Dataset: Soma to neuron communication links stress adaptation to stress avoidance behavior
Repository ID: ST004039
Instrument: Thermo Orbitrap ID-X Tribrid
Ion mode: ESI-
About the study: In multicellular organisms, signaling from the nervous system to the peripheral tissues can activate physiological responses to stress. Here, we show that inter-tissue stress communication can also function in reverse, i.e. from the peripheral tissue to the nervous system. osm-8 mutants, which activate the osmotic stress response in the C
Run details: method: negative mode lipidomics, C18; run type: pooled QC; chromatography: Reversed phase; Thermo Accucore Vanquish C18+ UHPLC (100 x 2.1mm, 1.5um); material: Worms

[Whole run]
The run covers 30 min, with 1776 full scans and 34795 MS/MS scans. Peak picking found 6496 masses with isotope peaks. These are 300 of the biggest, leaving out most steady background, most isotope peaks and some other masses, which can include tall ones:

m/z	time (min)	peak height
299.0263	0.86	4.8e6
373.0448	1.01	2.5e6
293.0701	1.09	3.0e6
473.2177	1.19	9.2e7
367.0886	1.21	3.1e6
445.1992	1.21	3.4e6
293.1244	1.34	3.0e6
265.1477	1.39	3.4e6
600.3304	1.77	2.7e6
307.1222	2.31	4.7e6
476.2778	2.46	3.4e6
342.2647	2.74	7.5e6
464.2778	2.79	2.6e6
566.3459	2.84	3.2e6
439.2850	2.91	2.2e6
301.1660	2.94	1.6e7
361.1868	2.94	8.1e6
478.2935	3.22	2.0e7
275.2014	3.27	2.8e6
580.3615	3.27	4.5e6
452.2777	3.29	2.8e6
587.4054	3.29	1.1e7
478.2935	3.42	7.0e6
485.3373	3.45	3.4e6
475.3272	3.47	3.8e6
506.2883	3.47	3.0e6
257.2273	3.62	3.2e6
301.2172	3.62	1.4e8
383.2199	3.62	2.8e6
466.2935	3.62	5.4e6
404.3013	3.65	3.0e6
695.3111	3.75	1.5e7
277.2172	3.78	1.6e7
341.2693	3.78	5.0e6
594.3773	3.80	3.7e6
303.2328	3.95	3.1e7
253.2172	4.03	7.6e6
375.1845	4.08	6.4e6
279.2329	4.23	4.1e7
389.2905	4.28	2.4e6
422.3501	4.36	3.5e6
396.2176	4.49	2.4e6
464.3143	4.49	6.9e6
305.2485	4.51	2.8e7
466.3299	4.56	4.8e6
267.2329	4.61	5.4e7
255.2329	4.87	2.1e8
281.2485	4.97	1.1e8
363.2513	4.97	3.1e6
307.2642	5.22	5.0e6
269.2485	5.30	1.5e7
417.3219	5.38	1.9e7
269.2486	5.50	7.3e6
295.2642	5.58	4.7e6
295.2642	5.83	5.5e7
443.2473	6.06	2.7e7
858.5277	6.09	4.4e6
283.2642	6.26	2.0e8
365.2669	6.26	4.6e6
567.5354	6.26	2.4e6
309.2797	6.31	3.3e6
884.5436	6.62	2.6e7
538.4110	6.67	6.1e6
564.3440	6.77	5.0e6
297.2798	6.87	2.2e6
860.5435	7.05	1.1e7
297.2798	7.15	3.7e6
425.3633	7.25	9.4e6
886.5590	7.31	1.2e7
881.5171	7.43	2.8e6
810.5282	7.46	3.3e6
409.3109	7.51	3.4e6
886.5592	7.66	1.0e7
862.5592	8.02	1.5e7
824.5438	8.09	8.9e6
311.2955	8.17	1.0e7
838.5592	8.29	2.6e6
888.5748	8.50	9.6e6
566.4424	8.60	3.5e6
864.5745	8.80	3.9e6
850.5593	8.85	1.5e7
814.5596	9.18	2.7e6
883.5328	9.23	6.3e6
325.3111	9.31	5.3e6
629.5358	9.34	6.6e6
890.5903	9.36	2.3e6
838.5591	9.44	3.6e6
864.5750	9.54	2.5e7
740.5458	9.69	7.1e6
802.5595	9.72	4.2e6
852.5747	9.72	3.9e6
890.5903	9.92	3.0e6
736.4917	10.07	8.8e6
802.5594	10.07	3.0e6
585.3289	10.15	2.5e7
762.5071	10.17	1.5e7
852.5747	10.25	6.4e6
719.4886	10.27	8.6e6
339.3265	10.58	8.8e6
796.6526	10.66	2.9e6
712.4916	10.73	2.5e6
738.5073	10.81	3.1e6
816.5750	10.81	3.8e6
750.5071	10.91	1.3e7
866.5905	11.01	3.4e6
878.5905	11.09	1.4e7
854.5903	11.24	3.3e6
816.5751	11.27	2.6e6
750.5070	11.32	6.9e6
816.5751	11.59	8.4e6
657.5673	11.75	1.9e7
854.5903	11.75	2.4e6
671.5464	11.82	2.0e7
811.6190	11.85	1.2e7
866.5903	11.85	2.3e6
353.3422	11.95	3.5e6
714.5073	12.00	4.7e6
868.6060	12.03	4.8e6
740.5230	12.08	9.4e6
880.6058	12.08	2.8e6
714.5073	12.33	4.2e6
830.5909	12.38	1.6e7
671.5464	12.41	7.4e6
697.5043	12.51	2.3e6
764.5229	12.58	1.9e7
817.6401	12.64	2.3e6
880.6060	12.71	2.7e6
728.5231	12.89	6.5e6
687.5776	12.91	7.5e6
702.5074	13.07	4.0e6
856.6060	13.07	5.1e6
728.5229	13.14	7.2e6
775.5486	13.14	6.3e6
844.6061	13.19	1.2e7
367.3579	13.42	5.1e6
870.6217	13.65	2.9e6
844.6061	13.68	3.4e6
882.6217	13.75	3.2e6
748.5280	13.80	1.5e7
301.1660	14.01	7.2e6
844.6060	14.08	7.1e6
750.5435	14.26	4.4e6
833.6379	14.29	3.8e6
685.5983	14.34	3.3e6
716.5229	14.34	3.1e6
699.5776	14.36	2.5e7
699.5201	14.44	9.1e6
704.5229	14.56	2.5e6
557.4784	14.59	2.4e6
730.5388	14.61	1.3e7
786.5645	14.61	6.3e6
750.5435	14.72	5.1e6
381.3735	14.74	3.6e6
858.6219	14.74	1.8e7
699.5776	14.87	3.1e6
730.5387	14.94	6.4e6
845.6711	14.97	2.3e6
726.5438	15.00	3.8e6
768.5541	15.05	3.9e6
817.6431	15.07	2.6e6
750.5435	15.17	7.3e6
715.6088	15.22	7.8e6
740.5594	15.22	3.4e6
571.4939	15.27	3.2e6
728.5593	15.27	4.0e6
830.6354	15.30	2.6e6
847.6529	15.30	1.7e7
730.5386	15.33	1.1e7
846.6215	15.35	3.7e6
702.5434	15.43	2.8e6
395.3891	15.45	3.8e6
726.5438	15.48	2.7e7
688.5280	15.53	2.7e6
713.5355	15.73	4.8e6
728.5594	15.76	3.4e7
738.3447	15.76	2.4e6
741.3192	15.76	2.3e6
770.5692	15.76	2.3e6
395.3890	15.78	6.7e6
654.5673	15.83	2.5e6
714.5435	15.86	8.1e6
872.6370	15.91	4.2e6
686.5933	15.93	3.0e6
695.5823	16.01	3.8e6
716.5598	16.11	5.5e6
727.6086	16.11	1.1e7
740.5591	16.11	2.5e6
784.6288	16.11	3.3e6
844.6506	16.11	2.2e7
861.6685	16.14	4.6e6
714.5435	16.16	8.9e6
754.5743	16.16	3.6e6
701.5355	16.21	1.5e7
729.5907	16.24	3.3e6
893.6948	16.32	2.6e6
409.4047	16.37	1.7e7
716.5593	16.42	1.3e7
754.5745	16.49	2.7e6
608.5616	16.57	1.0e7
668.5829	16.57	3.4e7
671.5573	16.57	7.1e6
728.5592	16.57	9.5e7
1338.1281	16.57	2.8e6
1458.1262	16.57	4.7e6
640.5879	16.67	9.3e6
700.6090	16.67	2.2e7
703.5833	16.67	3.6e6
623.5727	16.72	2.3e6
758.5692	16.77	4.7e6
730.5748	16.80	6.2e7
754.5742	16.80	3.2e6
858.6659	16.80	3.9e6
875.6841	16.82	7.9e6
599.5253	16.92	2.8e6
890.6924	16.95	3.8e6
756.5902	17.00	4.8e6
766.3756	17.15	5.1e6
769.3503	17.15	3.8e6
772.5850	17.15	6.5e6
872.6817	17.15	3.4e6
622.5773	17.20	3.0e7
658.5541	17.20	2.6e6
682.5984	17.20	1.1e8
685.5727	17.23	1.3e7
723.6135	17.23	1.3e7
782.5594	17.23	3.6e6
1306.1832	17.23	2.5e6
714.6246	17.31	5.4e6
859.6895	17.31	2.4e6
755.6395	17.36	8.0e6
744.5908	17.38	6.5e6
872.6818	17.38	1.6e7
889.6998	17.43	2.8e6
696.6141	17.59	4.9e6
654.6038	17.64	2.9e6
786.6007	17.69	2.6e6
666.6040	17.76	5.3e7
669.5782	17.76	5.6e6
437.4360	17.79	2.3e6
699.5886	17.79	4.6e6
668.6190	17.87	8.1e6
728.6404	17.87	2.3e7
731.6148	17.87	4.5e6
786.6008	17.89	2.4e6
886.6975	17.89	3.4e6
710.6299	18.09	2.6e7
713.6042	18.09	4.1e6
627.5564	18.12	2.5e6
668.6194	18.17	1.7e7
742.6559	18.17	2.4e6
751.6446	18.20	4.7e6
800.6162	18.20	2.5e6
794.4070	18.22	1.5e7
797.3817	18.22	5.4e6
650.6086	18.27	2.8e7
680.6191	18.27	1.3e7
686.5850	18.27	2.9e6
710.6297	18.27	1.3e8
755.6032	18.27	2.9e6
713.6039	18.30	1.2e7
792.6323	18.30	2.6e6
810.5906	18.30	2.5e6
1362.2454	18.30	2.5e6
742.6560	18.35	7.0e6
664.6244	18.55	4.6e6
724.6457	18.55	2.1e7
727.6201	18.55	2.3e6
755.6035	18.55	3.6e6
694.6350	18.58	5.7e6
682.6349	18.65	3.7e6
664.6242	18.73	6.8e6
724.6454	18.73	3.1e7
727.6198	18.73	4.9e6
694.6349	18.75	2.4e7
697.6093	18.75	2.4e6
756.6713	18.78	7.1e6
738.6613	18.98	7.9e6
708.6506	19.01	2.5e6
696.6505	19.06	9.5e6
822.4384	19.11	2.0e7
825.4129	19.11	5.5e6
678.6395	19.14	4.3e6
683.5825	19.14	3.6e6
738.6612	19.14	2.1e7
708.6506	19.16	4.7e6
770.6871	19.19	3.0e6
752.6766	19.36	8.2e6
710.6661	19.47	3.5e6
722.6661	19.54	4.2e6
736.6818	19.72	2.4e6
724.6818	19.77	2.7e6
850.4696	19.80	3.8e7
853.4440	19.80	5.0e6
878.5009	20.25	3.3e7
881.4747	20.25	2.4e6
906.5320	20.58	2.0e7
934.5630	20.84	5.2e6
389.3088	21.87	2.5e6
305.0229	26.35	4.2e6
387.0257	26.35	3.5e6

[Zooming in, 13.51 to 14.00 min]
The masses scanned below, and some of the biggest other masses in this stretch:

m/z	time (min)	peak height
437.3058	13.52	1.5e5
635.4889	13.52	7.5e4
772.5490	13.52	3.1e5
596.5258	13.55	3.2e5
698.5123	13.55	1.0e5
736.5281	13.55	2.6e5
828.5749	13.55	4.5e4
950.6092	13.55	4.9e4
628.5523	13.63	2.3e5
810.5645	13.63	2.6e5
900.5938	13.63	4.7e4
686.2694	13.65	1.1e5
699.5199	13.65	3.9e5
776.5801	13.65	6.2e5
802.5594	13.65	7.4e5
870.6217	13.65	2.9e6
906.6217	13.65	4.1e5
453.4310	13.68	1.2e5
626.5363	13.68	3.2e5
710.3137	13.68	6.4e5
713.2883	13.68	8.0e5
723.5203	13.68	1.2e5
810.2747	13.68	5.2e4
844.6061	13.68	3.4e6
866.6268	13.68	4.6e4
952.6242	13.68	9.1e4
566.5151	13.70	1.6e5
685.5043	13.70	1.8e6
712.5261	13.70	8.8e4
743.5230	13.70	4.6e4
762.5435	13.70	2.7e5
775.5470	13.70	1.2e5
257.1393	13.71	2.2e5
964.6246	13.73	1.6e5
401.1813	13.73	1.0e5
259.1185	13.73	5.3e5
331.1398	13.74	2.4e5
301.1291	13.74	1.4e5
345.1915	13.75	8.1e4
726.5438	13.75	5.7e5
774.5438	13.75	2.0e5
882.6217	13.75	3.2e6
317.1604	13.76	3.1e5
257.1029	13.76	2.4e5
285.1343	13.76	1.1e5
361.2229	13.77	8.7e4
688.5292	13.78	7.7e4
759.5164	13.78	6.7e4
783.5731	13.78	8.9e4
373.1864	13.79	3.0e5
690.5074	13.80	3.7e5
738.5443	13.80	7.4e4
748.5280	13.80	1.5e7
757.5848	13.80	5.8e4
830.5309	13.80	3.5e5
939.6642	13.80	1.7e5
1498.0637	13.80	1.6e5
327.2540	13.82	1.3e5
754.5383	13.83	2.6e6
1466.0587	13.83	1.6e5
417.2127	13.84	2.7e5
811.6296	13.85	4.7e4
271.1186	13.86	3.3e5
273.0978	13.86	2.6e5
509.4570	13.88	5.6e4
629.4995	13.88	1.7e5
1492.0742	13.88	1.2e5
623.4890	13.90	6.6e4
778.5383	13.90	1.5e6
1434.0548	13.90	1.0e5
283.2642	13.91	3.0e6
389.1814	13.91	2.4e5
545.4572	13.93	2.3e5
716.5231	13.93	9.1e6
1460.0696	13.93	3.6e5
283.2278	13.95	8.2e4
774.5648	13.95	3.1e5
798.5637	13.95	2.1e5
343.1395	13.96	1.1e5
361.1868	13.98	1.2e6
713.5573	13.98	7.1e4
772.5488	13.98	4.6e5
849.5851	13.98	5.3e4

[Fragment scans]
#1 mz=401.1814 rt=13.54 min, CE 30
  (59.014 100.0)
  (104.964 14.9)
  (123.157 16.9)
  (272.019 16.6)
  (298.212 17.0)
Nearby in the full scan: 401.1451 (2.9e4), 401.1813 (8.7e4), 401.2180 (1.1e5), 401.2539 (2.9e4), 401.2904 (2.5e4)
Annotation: Ion formula C19H29O9-; adduct and structure open. A better scan would help confirm this. Confidence 0.90. The spectrum may be mixed.
Peak formulas, by exact mass: 59.014 C2H3O2-

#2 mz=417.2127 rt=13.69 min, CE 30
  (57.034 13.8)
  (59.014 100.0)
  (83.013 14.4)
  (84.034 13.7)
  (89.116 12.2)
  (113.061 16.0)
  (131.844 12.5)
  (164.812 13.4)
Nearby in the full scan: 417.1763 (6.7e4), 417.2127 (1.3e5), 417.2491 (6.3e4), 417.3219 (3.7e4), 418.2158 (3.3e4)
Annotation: Ion formula C20H33O9-; adduct and structure open. Confidence 0.95.
Peak formulas, by exact mass: 57.034 C3H5O-; 59.014 C2H3O2-; 83.013 C4H3O2-; 113.061 C6H9O2-

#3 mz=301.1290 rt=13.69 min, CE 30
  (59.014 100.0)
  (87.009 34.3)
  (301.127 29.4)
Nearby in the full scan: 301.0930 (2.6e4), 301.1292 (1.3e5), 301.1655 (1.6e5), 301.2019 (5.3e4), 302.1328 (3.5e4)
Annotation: Ion formula C14H21O7-; adduct and structure open. Confidence 0.90.
Peak formulas, by exact mass: 59.014 C2H3O2-; 87.009 C3H3O3-; 301.127 C14H21O7- precursor

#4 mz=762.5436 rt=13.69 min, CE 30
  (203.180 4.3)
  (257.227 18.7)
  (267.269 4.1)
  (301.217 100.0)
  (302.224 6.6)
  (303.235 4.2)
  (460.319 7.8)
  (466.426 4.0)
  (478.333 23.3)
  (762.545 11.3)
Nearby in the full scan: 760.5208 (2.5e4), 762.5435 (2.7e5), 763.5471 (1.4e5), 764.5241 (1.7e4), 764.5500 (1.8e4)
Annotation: Likely formula C44H78NO7P ([M-H]-, ion C44H77NO7P-). Confidence 0.98.
Peak formulas, by exact mass: 203.180 C15H23-; 257.227 C19H29-; 267.269 C18H35O-; 301.217 C20H29O2-; 460.319 C24H47NO5P-; 466.426 C29H56NO3-; 762.545 C44H77NO7P- precursor

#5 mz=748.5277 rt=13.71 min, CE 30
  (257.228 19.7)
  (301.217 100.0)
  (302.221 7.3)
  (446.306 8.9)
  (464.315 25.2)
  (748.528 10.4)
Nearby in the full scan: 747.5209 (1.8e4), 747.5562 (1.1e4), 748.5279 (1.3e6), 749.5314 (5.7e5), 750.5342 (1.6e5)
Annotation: Ion formula C43H75NO7P-; adduct and structure open. Confidence 1.00.
Peak formulas, by exact mass: 257.228 C19H29-; 301.217 C20H29O2-; 464.315 C23H47NO6P-; 748.528 C43H75NO7P- precursor

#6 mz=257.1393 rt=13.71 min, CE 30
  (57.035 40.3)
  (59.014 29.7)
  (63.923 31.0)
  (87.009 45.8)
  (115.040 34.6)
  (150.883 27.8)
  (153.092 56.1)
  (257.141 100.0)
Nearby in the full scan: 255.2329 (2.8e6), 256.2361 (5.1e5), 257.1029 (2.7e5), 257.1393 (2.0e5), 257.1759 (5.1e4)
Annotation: Ion formula C13H21O5-; adduct and structure open. Confidence 0.99.
Peak formulas, by exact mass: 57.035 C3H5O-; 59.014 C2H3O2-; 87.009 C3H3O3-; 115.040 C5H7O3-; 153.092 C9H13O2-; 257.141 C13H21O5- precursor

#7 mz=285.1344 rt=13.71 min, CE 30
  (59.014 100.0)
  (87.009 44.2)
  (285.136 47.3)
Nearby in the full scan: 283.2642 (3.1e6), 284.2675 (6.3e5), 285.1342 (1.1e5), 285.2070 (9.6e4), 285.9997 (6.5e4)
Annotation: Ion formula C14H21O6-; adduct and structure open. Confidence 0.98.
Peak formulas, by exact mass: 59.014 C2H3O2-; 87.009 C3H3O3-; 285.136 C14H21O6- precursor

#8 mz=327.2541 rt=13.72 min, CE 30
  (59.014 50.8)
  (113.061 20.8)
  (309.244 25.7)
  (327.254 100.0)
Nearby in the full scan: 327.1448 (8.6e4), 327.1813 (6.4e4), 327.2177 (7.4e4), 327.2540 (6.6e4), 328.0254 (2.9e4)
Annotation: Ion formula C19H35O4-; adduct and structure open. Confidence 0.99.
Peak formulas, by exact mass: 59.014 C2H3O2-; 113.061 C6H9O2-; 309.244 C19H33O3- (H2O lost); 327.254 C19H35O4- precursor

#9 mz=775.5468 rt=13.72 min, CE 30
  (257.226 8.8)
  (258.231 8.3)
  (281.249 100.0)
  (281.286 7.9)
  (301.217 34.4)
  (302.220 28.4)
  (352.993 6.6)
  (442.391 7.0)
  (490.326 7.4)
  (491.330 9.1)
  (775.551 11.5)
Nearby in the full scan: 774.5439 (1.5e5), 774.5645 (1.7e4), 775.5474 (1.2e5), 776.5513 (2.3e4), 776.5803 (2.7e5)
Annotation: A weak lead: PE O-40:7, C45H78NO7P, [M-H]-. The selected precursor is its M+1 isotope peak. Confidence 0.55.

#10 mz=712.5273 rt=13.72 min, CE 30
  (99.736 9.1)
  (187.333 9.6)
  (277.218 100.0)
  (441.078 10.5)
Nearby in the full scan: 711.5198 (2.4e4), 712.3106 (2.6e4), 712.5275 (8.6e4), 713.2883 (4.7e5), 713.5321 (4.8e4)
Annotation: Likely formula C40H76NO7P ([M-H]-, ion C40H75NO7P-). A better scan would help confirm this. Confidence 0.80. The spectrum may be mixed.
Peak formulas, by exact mass: 277.218 C18H29O2-

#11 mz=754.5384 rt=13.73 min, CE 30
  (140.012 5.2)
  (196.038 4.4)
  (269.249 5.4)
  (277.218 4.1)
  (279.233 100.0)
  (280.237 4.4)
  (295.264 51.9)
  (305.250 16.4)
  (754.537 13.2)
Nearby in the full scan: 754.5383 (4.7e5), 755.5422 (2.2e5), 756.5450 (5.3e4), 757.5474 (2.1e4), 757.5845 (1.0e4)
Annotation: phosphatidylethanolamine; PE 18:2_19:1; C42H78NO8P; [M-H]-.
Peak formulas, by exact mass: 140.012 C2H7NO4P-; 196.038 C5H11NO5P-; 269.249 C17H33O2-; 277.218 C18H29O2-; 279.233 C18H31O2-; 295.264 C19H35O2-; 754.537 C42H77NO8P- precursor

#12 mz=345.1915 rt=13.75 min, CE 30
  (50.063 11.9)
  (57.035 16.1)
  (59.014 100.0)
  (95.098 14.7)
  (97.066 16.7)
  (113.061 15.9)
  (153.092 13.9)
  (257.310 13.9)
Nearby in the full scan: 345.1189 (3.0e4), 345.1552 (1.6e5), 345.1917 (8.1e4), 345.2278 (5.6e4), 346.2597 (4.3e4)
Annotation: Ion formula C17H29O7-; adduct and structure open. Confidence 0.96.
Peak formulas, by exact mass: 57.035 C3H5O-; 59.014 C2H3O2-; 97.066 C6H9O-; 113.061 C6H9O2-; 153.092 C9H13O2-

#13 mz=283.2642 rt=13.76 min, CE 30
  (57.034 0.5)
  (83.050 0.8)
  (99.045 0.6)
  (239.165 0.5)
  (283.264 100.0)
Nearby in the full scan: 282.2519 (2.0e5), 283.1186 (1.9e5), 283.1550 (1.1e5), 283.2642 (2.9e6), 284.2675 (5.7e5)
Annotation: Ion formula C18H35O2-; adduct and structure open. Possibly formed in the source. Confidence 0.96.
Peak formulas, by exact mass: 57.034 C3H5O-; 83.050 C5H7O-; 99.045 C5H7O2-; 283.264 C18H35O2- precursor

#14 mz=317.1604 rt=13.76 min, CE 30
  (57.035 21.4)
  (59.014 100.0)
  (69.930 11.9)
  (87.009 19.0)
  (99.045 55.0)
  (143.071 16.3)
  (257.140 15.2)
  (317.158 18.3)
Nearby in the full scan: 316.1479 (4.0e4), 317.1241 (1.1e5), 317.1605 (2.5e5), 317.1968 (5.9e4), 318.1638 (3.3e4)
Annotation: Ion formula C15H25O7-; adduct and structure open. Confidence 0.92.
Peak formulas, by exact mass: 57.035 C3H5O-; 59.014 C2H3O2-; 87.009 C3H3O3-; 99.045 C5H7O2-; 143.071 C7H11O3-; 257.140 C13H21O5- (C2H4O2 lost); 317.158 C15H25O7- precursor

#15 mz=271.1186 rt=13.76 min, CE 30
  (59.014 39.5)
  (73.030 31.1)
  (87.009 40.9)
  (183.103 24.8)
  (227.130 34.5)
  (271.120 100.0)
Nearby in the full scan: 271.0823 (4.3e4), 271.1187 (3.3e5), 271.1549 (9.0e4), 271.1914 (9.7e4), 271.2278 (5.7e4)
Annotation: Ion formula C13H19O6-; adduct and structure open. Confidence 0.99.
Peak formulas, by exact mass: 59.014 C2H3O2-; 73.030 C3H5O2-; 87.009 C3H3O3-; 183.103 C10H15O3- (C3H4O3 lost); 227.130 C12H19O4- (CO2 lost); 271.120 C13H19O6- precursor

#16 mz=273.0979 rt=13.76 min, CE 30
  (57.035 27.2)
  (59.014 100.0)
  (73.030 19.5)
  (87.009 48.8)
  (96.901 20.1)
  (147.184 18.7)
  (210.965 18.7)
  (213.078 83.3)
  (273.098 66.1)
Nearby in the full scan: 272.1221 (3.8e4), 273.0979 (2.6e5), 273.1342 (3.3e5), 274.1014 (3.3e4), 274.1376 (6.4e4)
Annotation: Ion formula C12H17O7-; adduct and structure open. Confidence 0.99.
Peak formulas, by exact mass: 57.035 C3H5O-; 59.014 C2H3O2-; 73.030 C3H5O2-; 87.009 C3H3O3-; 213.078 C10H13O5- (C2H4O2 lost); 273.098 C12H17O7- precursor

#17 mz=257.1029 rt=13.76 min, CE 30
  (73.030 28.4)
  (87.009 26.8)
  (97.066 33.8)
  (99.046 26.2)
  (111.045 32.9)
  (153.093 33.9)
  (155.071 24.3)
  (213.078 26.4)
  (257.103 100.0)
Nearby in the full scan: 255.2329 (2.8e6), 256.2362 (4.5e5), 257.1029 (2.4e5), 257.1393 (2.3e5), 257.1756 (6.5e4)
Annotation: Ion formula C12H17O6-; adduct and structure open. Confidence 0.94.
Peak formulas, by exact mass: 73.030 C3H5O2-; 87.009 C3H3O3-; 97.066 C6H9O-; 99.046 C5H7O2-; 111.045 C6H7O2-; 153.093 C9H13O2-; 155.071 C8H11O3-; 257.103 C12H17O6- precursor

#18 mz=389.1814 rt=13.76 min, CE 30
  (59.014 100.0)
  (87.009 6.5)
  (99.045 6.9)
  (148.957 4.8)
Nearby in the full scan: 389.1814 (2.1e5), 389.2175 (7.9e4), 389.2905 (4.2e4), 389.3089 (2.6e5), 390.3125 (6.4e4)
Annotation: Ion formula C18H29O9-; adduct and structure open. Confidence 0.98.
Peak formulas, by exact mass: 59.014 C2H3O2-; 87.009 C3H3O3-; 99.045 C5H7O2-

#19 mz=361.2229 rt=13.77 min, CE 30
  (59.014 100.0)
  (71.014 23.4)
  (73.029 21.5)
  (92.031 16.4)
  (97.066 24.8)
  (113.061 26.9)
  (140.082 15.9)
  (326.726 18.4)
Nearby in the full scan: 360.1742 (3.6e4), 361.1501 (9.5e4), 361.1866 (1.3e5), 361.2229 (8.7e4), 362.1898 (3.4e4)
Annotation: Ion formula C18H33O7-; adduct and structure open. Confidence 0.97.
Peak formulas, by exact mass: 59.014 C2H3O2-; 71.014 C3H3O2-; 73.029 C3H5O2-; 97.066 C6H9O-; 113.061 C6H9O2-

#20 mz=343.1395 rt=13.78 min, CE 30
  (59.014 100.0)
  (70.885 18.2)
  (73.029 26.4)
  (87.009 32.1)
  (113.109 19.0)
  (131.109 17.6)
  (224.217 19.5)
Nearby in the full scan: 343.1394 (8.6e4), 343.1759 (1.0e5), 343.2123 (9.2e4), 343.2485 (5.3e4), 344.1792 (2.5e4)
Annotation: Ion formula C16H23O8-; adduct and structure open. Confidence 0.99.
Peak formulas, by exact mass: 59.014 C2H3O2-; 73.029 C3H5O2-; 87.009 C3H3O3-; 131.109 C7H15O2-

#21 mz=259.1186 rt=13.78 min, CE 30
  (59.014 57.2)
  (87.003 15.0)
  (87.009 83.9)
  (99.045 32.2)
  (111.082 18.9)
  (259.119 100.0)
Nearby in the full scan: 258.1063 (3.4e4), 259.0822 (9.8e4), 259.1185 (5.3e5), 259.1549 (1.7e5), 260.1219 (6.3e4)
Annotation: Ion formula C12H19O6-; adduct and structure open. Confidence 0.95.
Peak formulas, by exact mass: 59.014 C2H3O2-; 87.009 C3H3O3-; 99.045 C5H7O2-; 111.082 C7H11O-; 259.119 C12H19O6- precursor

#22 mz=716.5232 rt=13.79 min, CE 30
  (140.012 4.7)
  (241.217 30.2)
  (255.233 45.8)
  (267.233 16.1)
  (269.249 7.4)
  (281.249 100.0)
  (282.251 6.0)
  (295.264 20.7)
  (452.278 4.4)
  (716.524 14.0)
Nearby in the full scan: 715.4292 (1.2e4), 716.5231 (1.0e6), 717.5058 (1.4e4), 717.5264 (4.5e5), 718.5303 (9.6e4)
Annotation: phosphatidylethanolamine; PE 34:1; C39H76NO8P; [M-H]-.
Peak formulas, by exact mass: 140.012 C2H7NO4P-; 241.217 C15H29O2-; 255.233 C16H31O2-; 267.233 C17H31O2-; 269.249 C17H33O2-; 281.249 C18H33O2-; 295.264 C19H35O2-; 452.278 C21H43NO7P-; 716.524 C39H75NO8P- precursor

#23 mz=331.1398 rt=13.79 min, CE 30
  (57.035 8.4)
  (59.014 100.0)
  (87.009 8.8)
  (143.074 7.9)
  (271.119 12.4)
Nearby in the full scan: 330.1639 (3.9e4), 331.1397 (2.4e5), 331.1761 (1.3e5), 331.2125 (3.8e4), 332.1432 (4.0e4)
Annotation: Ion formula C15H23O8-; adduct and structure open. Confidence 0.99.
Peak formulas, by exact mass: 57.035 C3H5O-; 59.014 C2H3O2-; 87.009 C3H3O3-; 271.119 C13H19O6- (C2H4O2 lost)

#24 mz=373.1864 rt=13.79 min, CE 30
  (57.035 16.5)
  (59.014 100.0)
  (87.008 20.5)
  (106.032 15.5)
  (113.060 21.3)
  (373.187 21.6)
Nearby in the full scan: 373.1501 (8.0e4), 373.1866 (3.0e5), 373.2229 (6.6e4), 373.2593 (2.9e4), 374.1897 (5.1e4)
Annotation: Ion formula C18H29O8-; adduct and structure open. Confidence 0.98.
Peak formulas, by exact mass: 57.035 C3H5O-; 59.014 C2H3O2-; 87.008 C3H3O3-; 113.060 C6H9O2-; 373.187 C18H29O8- precursor

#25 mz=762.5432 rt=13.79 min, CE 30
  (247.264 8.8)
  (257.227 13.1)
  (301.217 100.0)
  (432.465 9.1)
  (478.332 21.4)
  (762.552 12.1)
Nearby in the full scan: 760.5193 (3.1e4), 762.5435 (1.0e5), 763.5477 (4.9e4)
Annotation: Likely formula C44H78NO7P ([M-H]-, ion C44H77NO7P-). Confidence 0.97.
Peak formulas, by exact mass: 257.227 C19H29-; 301.217 C20H29O2-; 762.552 C44H77NO7P- precursor

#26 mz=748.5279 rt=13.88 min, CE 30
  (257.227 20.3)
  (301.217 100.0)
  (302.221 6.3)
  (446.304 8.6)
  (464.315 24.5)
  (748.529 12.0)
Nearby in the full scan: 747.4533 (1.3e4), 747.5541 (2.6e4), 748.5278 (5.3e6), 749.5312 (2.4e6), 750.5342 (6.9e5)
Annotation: Ion formula C43H75NO7P-; adduct and structure open. Confidence 1.00.
Peak formulas, by exact mass: 257.227 C19H29-; 301.217 C20H29O2-; 446.304 C23H45NO5P-; 464.315 C23H47NO6P-; 748.529 C43H75NO7P- precursor

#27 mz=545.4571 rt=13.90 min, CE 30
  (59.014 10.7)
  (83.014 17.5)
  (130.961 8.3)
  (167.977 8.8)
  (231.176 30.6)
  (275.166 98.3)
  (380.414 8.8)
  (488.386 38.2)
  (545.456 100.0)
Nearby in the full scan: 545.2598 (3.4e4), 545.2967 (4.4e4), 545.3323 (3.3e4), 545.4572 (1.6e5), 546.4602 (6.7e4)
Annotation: Ion formula C35H61O4-; adduct and structure open. Confidence 0.97.
Peak formulas, by exact mass: 59.014 C2H3O2-; 83.014 C4H3O2-; 231.176 C16H23O-; 275.166 C17H23O3-; 488.386 C31H52O4-•; 545.456 C35H61O4- precursor

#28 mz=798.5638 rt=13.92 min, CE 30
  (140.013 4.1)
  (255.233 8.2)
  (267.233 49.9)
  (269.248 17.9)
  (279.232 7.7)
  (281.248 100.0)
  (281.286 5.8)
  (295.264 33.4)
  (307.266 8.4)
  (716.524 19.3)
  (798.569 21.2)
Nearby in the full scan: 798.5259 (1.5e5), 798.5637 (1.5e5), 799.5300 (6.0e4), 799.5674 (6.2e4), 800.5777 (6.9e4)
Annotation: Tentative composition C44H81NO9P-. This ion alone may not settle the call. Confidence 0.50.
Peak formulas, by exact mass: 140.013 C2H7NO4P-; 255.233 C16H31O2-; 267.233 C17H31O2-; 269.248 C17H33O2-; 281.248 C18H33O2-; 281.286 C19H37O-; 295.264 C19H35O2-; 716.524 C39H75NO8P- (C5H6O lost); 798.569 C44H81NO9P- precursor

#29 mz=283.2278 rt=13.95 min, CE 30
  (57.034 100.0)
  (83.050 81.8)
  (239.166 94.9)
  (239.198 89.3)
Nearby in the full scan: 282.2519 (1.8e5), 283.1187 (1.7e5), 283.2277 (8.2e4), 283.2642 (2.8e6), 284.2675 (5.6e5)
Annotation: Ion formula C17H31O3-; adduct and structure open. Confidence 0.97.
Peak formulas, by exact mass: 57.034 C3H5O-; 83.050 C5H7O-; 239.166 C14H23O3- (C3H8 lost)

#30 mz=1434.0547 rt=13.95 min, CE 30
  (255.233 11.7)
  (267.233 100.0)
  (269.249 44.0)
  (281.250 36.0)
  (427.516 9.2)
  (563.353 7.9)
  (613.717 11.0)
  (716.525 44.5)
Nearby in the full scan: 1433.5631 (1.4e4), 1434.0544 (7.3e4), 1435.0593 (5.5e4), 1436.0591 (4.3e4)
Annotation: Comes out with scan 22, and the two masses fit one molecule, C39H76NO8P, as [M-H]- there and [2M-H]- here. That would make the ion C78H151N2O16P2-.
Peak formulas, by exact mass: 255.233 C16H31O2-; 267.233 C17H31O2-; 269.249 C17H33O2-

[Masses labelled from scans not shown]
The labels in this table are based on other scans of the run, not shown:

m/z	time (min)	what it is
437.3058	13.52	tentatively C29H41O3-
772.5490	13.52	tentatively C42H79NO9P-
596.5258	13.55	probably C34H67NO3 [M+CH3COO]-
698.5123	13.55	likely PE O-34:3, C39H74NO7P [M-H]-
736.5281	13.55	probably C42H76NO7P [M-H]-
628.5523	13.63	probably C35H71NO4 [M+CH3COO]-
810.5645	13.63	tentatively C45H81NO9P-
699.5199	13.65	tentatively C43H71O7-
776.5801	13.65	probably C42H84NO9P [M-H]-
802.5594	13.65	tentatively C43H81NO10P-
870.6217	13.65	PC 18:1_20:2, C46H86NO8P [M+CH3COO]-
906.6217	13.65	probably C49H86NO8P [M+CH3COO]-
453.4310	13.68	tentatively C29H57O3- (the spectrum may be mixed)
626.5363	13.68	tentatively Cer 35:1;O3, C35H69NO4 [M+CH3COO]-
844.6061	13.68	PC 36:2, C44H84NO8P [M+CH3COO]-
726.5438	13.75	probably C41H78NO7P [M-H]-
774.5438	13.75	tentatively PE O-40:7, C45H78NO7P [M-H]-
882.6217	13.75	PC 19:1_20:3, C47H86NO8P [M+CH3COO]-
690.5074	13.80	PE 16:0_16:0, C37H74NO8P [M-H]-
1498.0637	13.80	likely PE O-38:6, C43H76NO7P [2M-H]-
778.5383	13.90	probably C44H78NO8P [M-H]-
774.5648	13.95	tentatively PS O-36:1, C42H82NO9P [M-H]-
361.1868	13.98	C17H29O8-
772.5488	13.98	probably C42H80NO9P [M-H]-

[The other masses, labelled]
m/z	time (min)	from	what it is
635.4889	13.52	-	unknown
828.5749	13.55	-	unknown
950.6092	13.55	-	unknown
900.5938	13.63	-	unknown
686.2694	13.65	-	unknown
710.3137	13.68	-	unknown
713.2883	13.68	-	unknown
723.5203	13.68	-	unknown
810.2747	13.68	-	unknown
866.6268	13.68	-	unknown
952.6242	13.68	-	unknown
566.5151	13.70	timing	probably [M-H]- of the molecule that gives 626.5363 (tentatively Cer 35:1;O3)
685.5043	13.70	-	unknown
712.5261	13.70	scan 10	probably C40H76NO7P [M-H]- (the spectrum may be mixed)
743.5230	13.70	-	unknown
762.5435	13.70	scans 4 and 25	probably C44H78NO7P [M-H]-
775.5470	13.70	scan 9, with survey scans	probably an isotope peak of 774.5438
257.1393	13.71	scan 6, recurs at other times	C13H21O5- (perhaps background, or a peak's tail)
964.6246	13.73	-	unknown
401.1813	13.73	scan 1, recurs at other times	probably C19H29O9- (the spectrum may be mixed) (perhaps background, or a peak's tail)
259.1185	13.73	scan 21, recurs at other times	C12H19O6- (perhaps background, or a peak's tail)
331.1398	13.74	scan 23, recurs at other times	C15H23O8- (perhaps background, or a peak's tail)
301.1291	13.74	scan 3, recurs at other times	C14H21O7- (perhaps background, or a peak's tail)
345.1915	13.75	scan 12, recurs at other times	C17H29O7- (perhaps background, or a peak's tail)
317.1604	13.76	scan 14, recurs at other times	C15H25O7- (perhaps background, or a peak's tail)
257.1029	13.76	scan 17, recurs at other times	C12H17O6- (perhaps background, or a peak's tail)
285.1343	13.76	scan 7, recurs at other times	C14H21O6- (perhaps background, or a peak's tail)
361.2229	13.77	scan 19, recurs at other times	C18H33O7- (perhaps background, or a peak's tail)
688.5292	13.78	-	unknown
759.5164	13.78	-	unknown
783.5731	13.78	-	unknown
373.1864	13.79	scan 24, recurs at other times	C18H29O8- (perhaps background, or a peak's tail)
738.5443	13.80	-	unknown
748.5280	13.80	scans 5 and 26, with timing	probably [M-H]- of the molecule that gives 1498.0637 (likely PE O-38:6)
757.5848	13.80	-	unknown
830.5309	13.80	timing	probably [M-H+CH3COONa]- of the molecule that gives 1498.0637 (likely PE O-38:6)
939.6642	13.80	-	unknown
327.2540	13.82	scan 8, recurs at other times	C19H35O4- (perhaps background, or a peak's tail)
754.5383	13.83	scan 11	PE 18:2_19:1, C42H78NO8P [M-H]-
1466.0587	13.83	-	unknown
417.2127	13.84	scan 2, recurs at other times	C20H33O9- (perhaps background, or a peak's tail)
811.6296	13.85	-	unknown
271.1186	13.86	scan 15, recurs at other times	C13H19O6- (perhaps background, or a peak's tail)
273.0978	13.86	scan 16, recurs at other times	C12H17O7- (perhaps background, or a peak's tail)
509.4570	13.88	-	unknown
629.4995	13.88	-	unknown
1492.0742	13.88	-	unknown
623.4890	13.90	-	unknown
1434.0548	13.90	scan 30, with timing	probably [2M-H]- of the molecule that gives 716.5231 (PE 34:1)
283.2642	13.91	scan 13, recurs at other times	C18H35O2- (perhaps background, or a peak's tail)
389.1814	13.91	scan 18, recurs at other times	C18H29O9- (perhaps background, or a peak's tail)
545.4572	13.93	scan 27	C35H61O4-
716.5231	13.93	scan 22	PE 34:1, C39H76NO8P [M-H]-
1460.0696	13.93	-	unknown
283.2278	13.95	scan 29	C17H31O3-
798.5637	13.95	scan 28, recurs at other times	tentatively C44H81NO9P- (perhaps background, or a peak's tail)
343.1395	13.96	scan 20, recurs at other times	C16H23O8- (perhaps background, or a peak's tail)
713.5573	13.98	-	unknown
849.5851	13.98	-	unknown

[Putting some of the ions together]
- At 13.68 min, 2 masses probably come from one molecule, tentatively Cer 35:1;O3 (C35H69NO4): 626.5363 [M+CH3COO]- and 566.5151 [M-H]-.
- At 13.80 min, 3 masses probably come from one molecule, likely PE O-38:6 (C43H76NO7P): 1498.0637 [2M-H]-, 748.5280 [M-H]- and 830.5309 [M-H+CH3COONa]-.
- At 13.93 min, 2 masses probably come from one molecule, PE 34:1 (C39H76NO8P): 716.5231 [M-H]- and 1434.0548 [2M-H]-.